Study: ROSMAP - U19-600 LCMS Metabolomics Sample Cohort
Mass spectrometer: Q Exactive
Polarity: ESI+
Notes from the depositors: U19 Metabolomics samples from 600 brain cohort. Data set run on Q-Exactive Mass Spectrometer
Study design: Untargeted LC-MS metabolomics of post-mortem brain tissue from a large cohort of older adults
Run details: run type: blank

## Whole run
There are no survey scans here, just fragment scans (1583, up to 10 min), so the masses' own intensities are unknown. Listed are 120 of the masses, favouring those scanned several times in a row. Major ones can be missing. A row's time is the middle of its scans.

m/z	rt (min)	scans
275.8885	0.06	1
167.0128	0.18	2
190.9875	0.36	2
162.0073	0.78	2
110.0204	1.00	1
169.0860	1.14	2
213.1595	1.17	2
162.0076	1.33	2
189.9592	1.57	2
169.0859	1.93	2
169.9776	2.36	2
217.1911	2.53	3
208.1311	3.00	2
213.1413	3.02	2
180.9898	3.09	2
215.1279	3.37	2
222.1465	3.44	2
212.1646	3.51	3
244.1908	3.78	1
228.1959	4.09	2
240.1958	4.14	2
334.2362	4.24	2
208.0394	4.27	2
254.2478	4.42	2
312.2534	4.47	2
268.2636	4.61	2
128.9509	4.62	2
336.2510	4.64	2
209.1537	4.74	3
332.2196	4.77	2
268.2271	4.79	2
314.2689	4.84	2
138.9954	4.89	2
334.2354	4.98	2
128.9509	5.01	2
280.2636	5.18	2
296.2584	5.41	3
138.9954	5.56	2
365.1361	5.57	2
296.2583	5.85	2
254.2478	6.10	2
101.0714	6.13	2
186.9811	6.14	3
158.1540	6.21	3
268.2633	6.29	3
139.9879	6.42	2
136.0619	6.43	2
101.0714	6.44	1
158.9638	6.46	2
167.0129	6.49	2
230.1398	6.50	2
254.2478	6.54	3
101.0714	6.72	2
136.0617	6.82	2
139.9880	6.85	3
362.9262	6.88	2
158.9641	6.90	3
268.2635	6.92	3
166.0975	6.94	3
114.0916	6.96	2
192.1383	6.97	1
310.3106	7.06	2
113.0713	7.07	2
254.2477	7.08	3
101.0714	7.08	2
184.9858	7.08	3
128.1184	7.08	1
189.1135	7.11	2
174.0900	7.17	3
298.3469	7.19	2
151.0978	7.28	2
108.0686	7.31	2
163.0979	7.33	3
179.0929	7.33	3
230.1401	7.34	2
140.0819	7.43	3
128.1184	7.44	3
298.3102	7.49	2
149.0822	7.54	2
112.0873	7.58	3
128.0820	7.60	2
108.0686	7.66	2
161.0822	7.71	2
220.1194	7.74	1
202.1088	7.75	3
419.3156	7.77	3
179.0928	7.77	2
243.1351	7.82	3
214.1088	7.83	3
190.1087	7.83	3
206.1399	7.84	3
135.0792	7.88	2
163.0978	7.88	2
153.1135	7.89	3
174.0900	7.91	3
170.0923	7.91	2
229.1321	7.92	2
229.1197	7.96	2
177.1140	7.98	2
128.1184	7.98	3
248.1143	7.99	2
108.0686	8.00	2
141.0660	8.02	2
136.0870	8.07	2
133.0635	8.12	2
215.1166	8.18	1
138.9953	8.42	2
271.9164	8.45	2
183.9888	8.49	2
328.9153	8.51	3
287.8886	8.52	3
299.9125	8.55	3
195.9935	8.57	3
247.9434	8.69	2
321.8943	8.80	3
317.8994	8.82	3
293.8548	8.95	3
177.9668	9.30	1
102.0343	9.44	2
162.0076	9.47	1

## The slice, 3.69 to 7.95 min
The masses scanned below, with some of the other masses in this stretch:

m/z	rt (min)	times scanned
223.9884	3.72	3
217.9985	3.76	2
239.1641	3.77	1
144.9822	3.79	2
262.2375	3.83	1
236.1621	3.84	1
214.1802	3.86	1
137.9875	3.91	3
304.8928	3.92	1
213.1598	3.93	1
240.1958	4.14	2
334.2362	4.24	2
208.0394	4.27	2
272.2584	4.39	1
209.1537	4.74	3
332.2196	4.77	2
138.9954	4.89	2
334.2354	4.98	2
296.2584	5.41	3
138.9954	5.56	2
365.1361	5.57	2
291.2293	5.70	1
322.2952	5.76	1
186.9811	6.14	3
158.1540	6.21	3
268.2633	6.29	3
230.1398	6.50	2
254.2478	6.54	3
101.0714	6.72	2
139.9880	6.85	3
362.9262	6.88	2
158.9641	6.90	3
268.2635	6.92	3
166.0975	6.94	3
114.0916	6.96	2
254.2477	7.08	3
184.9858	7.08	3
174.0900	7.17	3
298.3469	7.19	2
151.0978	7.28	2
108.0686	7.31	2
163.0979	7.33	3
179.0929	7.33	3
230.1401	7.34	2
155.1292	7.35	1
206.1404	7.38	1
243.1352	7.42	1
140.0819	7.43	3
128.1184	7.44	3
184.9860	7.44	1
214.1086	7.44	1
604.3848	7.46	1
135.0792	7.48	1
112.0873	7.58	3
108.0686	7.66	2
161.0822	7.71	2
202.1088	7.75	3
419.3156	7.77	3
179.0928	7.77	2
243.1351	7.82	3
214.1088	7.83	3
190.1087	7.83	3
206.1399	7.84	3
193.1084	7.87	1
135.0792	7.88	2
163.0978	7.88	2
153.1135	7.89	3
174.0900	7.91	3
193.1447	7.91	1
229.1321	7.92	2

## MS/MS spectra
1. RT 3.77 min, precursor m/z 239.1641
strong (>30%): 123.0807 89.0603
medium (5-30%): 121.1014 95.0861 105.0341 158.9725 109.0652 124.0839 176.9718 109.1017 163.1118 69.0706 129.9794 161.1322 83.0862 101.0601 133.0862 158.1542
Ion C14H23O3+, likely [M+H]+ of C14H22O3; structure open. Estimated probability 0.92.
Peak formulas, by exact mass:
m/z 69.0706 C5H9+
m/z 83.0862 C6H11+
m/z 95.0861 C7H11+
m/z 101.0601 C5H9O2+
m/z 105.0341 C7H5O+
m/z 109.0652 C7H9O+
m/z 109.1017 C8H13+
m/z 121.1014 C9H13+
m/z 123.0807 C8H11O+
m/z 161.1322 C12H17+ (loss of C2H6O3)
m/z 163.1118 C11H15O+ (loss of C3H8O2)

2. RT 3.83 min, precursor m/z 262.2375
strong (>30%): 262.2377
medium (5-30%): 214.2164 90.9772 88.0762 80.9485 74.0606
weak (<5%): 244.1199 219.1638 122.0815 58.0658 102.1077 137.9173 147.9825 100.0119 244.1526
Ion formula C14H32NO3+; adduct and structure open. A better scan would help confirm this. Estimated probability 0.93.
Chance of each structure for C14H32NO3 [M]+:
CCCCCCCCCC[N+](O)(CCO)CCO (in silico) (12%)
not listed (88%)
Peak formulas, by exact mass:
m/z 58.0658 C3H8N+
m/z 74.0606 C3H8NO+
m/z 88.0762 C4H10NO+
m/z 122.0815 C4H12NO3+
m/z 214.2164 C13H28NO+ (loss of CH4O2)
m/z 262.2377 C14H32NO3+ precursor

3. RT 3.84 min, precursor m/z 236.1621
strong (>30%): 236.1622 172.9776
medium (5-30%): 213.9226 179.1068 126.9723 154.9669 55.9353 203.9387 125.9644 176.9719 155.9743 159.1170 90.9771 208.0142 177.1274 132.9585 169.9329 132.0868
Ion formula C12H23NNaO2+; adduct and structure open. Another ion of the same compound would help confirm this.

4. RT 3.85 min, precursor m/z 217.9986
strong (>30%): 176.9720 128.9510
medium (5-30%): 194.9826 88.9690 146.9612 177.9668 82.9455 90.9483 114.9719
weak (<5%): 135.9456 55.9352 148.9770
Likely inorganic or metal-containing ion. Estimated probability 0.80.

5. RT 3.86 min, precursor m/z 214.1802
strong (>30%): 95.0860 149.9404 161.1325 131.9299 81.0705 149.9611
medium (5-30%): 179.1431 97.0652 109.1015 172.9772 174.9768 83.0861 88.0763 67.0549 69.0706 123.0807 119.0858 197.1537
Ion C12H24NO2+, likely [M+NH4]+ of C12H20O2; structure open. Estimated probability 0.97.
Peak formulas, by exact mass:
m/z 67.0549 C5H7+
m/z 69.0706 C5H9+
m/z 81.0705 C6H9+
m/z 83.0861 C6H11+
m/z 95.0860 C7H11+
m/z 97.0652 C6H9O+
m/z 109.1015 C8H13+
m/z 119.0858 C9H11+
m/z 161.1325 C12H17+ (loss of 2 H2O + NH3)
m/z 179.1431 C12H19O+ (loss of H2O + NH3)
m/z 197.1537 C12H21O2+ (loss of NH3)

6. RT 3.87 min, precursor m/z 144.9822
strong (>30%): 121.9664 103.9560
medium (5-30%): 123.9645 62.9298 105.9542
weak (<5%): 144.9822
Likely inorganic or metal-containing ion. Estimated probability 0.80.

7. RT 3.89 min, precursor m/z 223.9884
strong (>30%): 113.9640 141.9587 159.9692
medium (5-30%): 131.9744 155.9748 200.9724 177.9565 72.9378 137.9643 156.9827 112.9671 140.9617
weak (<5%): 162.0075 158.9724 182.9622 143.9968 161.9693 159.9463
Likely inorganic or metal-containing ion. Estimated probability 0.80.

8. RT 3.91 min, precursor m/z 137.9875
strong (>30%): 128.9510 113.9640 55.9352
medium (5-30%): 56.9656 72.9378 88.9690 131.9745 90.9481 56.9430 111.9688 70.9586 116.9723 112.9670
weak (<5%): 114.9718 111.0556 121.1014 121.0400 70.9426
Likely inorganic or metal-containing ion. Estimated probability 0.80.

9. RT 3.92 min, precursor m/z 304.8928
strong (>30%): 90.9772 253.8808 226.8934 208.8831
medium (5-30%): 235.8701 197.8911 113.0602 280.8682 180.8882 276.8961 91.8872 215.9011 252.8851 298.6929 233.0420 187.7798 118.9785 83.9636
Likely inorganic or metal-containing ion. Estimated probability 0.80.

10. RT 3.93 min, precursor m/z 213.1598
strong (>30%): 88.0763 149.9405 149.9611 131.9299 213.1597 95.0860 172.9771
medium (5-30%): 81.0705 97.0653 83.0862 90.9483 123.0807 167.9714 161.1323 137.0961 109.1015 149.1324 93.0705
Ion C11H21N2O2+, likely [M+H]+ of C11H20N2O2; structure open.

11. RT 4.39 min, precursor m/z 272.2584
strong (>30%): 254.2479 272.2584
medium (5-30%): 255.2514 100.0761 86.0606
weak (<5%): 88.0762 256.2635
Ion C16H34NO2+, likely [M+H]+ of C16H33NO2; structure open. Estimated probability 0.80.
Chance of each structure for C16H33NO2 [M+H]+:
CCCCCCCCCCCCN1CCOC(O)C1 (in silico) (11%)
not listed (89%)
Peak formulas, by exact mass:
m/z 86.0606 C4H8NO+
m/z 88.0762 C4H10NO+
m/z 100.0761 C5H10NO+
m/z 254.2479 C16H32NO+ (loss of H2O)
m/z 272.2584 C16H34NO2+ precursor

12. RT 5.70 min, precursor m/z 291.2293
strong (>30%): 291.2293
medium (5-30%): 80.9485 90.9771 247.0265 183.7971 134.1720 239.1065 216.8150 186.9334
Ion formula C17H32NaO2+; adduct and structure open. Another ion of the same compound would help confirm this.

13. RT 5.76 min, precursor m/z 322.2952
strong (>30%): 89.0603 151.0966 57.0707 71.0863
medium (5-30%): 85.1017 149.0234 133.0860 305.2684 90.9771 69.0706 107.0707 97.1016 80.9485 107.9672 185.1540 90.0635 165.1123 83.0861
Ion C17H40NO4+, likely [M+NH4]+ of C17H36O4; structure open. Estimated probability 0.97.
Peak formulas, by exact mass:
m/z 57.0707 C4H9+
m/z 69.0706 C5H9+
m/z 71.0863 C5H11+
m/z 83.0861 C6H11+
m/z 85.1017 C6H13+
m/z 97.1016 C7H13+
m/z 107.0707 C4H11O3+
m/z 151.0966 C6H15O4+
m/z 165.1123 C7H17O4+
m/z 305.2684 C17H37O4+ (loss of NH3)

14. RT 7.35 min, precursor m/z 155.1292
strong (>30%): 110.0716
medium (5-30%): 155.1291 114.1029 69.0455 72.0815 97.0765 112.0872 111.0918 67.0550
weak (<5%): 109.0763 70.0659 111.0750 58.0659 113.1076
Ion formula C7H15N4+; adduct and structure open. Estimated probability 1.00.
Peak formulas, by exact mass:
m/z 67.0550 C5H7+ (loss of C2H8N4)
m/z 69.0455 C3H5N2+ (loss of C4H10N2)
m/z 72.0815 C4H10N+ (loss of C3H5N3)
m/z 97.0765 C5H9N2+ (loss of C2H6N2)
m/z 110.0716 C5H8N3+ (loss of C2H7N)
m/z 111.0918 C6H11N2+ (loss of CH4N2)
m/z 112.0872 C5H10N3+ (loss of C2H5N)
m/z 114.1029 C5H12N3+ (loss of C2H3N)
m/z 155.1291 C7H15N4+ precursor

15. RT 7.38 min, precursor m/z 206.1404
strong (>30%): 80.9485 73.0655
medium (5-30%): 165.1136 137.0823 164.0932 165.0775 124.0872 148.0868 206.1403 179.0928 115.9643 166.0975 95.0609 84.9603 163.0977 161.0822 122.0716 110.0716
Tentative composition C10H16N5+. Another ion of the same compound would help confirm this. Some main peaks are unassigned, so the spectrum may be mixed.

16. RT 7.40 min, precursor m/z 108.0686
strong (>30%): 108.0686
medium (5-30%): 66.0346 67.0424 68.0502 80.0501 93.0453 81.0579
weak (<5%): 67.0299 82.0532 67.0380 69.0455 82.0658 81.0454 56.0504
Losses from the precursor: HCN to 81.0579. No formula scored well. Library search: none.

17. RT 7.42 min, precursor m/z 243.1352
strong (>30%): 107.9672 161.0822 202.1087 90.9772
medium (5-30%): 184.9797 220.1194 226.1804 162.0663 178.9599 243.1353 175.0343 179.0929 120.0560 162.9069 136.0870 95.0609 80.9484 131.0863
Ion formula C12H15N6+; adduct and structure open. Another ion of the same compound would help confirm this. Some main peaks are unassigned, so the spectrum may be mixed.

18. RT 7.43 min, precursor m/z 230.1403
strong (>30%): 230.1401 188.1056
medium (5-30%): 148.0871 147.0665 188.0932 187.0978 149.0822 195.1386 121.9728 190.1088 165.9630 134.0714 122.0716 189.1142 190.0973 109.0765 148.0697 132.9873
Tentative composition C12H16N5+. Estimated probability 0.58.
Peak formulas, by exact mass:
m/z 109.0765 C6H9N2+
m/z 122.0716 C6H8N3+
m/z 134.0714 C7H8N3+ (loss of C5H8N2)
m/z 147.0665 C7H7N4+ (loss of C5H9N)
m/z 148.0871 C8H10N3+ (loss of C4H6N2)
m/z 149.0822 C7H9N4+ (loss of C5H7N)
m/z 187.0978 C10H11N4+ (loss of C2H5N)
m/z 188.0932 C9H10N5+ (loss of C3H6)
m/z 188.1056 C10H12N4+•
m/z 189.1142 C10H13N4+ (loss of C2H3N)
m/z 230.1401 C12H16N5+ precursor

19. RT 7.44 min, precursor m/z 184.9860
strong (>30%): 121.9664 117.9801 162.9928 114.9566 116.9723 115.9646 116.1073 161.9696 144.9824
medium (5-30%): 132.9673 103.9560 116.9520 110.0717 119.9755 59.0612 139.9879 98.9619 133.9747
Likely inorganic or metal-containing ion. Estimated probability 0.80.

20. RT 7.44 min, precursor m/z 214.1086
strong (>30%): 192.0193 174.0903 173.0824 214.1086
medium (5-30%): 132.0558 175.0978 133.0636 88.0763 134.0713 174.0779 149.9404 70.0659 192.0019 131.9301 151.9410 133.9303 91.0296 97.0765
Ion formula C11H12N5+; adduct and structure open. A better scan would help confirm this. Estimated probability 0.94.
Peak formulas, by exact mass:
m/z 70.0659 C4H8N+
m/z 91.0296 C5H3N2+
m/z 97.0765 C5H9N2+
m/z 132.0558 C7H6N3+ (loss of C4H6N2)
m/z 133.0636 C7H7N3+•
m/z 134.0713 C7H8N3+ (loss of C4H4N2)
m/z 173.0824 C9H9N4+ (loss of C2H3N)
m/z 174.0779 C8H8N5+ (loss of C3H4)
m/z 174.0903 C9H10N4+•
m/z 175.0978 C9H11N4+ (loss of C2HN)
m/z 214.1086 C11H12N5+ precursor

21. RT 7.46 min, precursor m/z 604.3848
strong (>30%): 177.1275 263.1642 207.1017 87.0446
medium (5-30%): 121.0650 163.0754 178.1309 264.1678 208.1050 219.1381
Likely Cc1cc(CCC(=O)OCCOCCOCCOC(=O)CCc2cc(C)c(O)c(C(C)(C)C)c2)cc(C(C)(C)C)c1O (C34H50O8, [M+NH4]+). Estimated probability 0.85. Class: Benzene and substituted derivatives.
Chance of each structure for C34H50O8 [M+NH4]+:
Cc1cc(CCC(=O)OCCOCCOCCOC(=O)CCc2cc(C)c(O)c(C(C)(C)C)c2)cc(C(C)(C)C)c1O (85%)
not listed (15%)
Peak formulas, by exact mass:
m/z 87.0446 C4H7O2+
m/z 121.0650 C8H9O+
m/z 163.0754 C10H11O2+
m/z 177.1275 C12H17O+ from *Cc1cc(C)c(O)c(C(C)(C)C)c1
m/z 207.1017 C12H15O3+
m/z 219.1381 C14H19O2+ from *C(=O)CCc1cc(C)c(O)c(C(C)(C)C)c1
m/z 263.1642 C16H23O3+ from *CCOC(=O)CCc1cc(C)c(O)c(C(C)(C)C)c1

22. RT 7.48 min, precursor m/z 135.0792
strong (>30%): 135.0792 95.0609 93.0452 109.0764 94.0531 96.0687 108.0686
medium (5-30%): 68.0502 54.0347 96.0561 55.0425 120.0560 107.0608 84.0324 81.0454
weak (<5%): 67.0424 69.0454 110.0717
Losses from the precursor: HCN to 108.0686. No formula scored well. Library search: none.

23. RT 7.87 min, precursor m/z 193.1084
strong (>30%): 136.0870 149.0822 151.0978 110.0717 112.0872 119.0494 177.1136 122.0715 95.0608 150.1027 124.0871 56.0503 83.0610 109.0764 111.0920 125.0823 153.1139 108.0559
Ion formula C9H13N4O+; adduct and structure open. Another ion of the same compound would help confirm this. Estimated probability 0.98.
Peak formulas, by exact mass:
m/z 56.0503 C3H6N+
m/z 83.0610 C4H7N2+
m/z 95.0608 C5H7N2+ (loss of C4H6N2O)
m/z 108.0559 C5H6N3+ (loss of C4H7NO)
m/z 109.0764 C6H9N2+ (loss of C3H4N2O)
m/z 110.0717 C5H8N3+ (loss of C4H5NO)
m/z 111.0920 C6H11N2+ (loss of C3H2N2O)
m/z 112.0872 C5H10N3+ (loss of C4H3NO)
m/z 122.0715 C6H8N3+ (loss of C3H5NO)
m/z 124.0871 C6H10N3+ (loss of C3H3NO)
m/z 125.0823 C5H9N4+ (loss of C4H4O)
m/z 136.0870 C7H10N3+ (loss of C2H3NO)
m/z 149.0822 C7H9N4+ (loss of C2H4O)
m/z 150.1027 C8H12N3+ (loss of HNCO)
m/z 151.0978 C7H11N4+ (loss of C2H2O)

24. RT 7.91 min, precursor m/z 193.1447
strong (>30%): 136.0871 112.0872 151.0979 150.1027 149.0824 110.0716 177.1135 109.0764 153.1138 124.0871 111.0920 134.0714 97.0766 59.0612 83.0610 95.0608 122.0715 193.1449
Ion formula C10H17N4+; adduct and structure open. Another ion of the same compound would help confirm this. Estimated probability 0.97.
Peak formulas, by exact mass:
m/z 59.0612 C2H7N2+
m/z 83.0610 C4H7N2+
m/z 95.0608 C5H7N2+ (loss of C5H10N2)
m/z 97.0766 C5H9N2+ (loss of C5H8N2)
m/z 109.0764 C6H9N2+ (loss of C4H8N2)
m/z 110.0716 C5H8N3+ (loss of C5H9N)
m/z 111.0920 C6H11N2+ (loss of C4H6N2)
m/z 112.0872 C5H10N3+ (loss of C5H7N)
m/z 122.0715 C6H8N3+ (loss of C4H9N)
m/z 124.0871 C6H10N3+ (loss of C4H7N)
m/z 134.0714 C7H8N3+ (loss of C3H9N)
m/z 136.0871 C7H10N3+ (loss of C3H7N)
m/z 149.0824 C7H9N4+ (loss of C3H8)
m/z 150.1027 C8H12N3+ (loss of C2H5N)
m/z 151.0979 C7H11N4+ (loss of C3H6)
m/z 153.1138 C7H13N4+ (loss of C3H4)
m/z 193.1449 C10H17N4+ precursor

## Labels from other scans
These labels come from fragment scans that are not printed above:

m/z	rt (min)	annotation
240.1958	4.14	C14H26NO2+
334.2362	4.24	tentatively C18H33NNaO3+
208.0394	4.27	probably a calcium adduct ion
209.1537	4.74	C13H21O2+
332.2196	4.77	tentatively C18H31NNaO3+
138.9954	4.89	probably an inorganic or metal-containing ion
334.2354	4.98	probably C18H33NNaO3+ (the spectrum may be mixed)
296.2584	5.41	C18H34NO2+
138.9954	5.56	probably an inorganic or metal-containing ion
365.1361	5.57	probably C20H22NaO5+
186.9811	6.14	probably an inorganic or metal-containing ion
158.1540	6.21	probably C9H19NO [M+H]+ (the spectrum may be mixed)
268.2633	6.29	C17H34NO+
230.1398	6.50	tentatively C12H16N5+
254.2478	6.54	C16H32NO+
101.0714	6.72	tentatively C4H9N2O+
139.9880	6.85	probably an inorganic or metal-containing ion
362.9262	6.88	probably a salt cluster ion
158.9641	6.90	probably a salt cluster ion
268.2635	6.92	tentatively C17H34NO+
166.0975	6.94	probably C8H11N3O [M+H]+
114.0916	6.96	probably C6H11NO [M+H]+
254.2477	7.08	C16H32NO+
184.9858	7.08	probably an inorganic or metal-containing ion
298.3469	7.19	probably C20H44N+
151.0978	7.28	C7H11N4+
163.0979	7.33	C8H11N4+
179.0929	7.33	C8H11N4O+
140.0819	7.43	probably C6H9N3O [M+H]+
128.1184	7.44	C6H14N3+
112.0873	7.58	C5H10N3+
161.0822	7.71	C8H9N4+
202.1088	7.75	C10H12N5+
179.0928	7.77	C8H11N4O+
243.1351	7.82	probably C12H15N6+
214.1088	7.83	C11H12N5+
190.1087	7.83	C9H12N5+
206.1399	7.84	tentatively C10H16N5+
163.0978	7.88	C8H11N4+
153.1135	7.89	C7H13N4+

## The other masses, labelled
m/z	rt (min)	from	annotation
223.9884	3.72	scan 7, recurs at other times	probably an inorganic or metal-containing ion (perhaps background, or a peak's tail)
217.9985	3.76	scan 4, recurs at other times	probably an inorganic or metal-containing ion (perhaps background, or a peak's tail)
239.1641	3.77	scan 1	probably C14H22O3 [M+H]+
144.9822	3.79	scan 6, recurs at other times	probably an inorganic or metal-containing ion (perhaps background, or a peak's tail)
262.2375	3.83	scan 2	probably C14H32NO3+
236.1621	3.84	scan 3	probably C12H23NNaO2+
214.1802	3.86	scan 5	probably C12H20O2 [M+NH4]+
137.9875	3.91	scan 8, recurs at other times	probably an inorganic or metal-containing ion (perhaps background, or a peak's tail)
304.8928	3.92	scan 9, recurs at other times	probably an inorganic or metal-containing ion (perhaps background, or a peak's tail)
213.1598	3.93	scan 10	probably C11H20N2O2 [M+H]+
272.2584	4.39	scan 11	probably C16H33NO2 [M+H]+
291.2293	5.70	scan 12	probably C17H32NaO2+
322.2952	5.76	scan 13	probably C17H36O4 [M+NH4]+
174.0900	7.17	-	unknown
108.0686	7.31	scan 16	unknown
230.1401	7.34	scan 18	tentatively C12H16N5+
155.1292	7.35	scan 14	C7H15N4+
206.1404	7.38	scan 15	tentatively C10H16N5+ (the spectrum may be mixed)
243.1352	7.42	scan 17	probably C12H15N6+ (the spectrum may be mixed)
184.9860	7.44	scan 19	probably an inorganic or metal-containing ion
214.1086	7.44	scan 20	probably C11H12N5+
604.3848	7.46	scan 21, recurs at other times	likely Cc1cc(CCC(=O)OCCOCCOCCOC(=O)CCc2cc(C)c(O)c(C(C)(C)C)c2)cc(C(C)(C)C)c1O, C34H50O8 [M+NH4]+, usually a lab contaminant (perhaps background, or a peak's tail)
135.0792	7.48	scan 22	unknown
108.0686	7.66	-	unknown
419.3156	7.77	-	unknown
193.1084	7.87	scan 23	probably C9H13N4O+
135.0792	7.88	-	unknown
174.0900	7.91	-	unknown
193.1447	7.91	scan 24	probably C10H17N4+
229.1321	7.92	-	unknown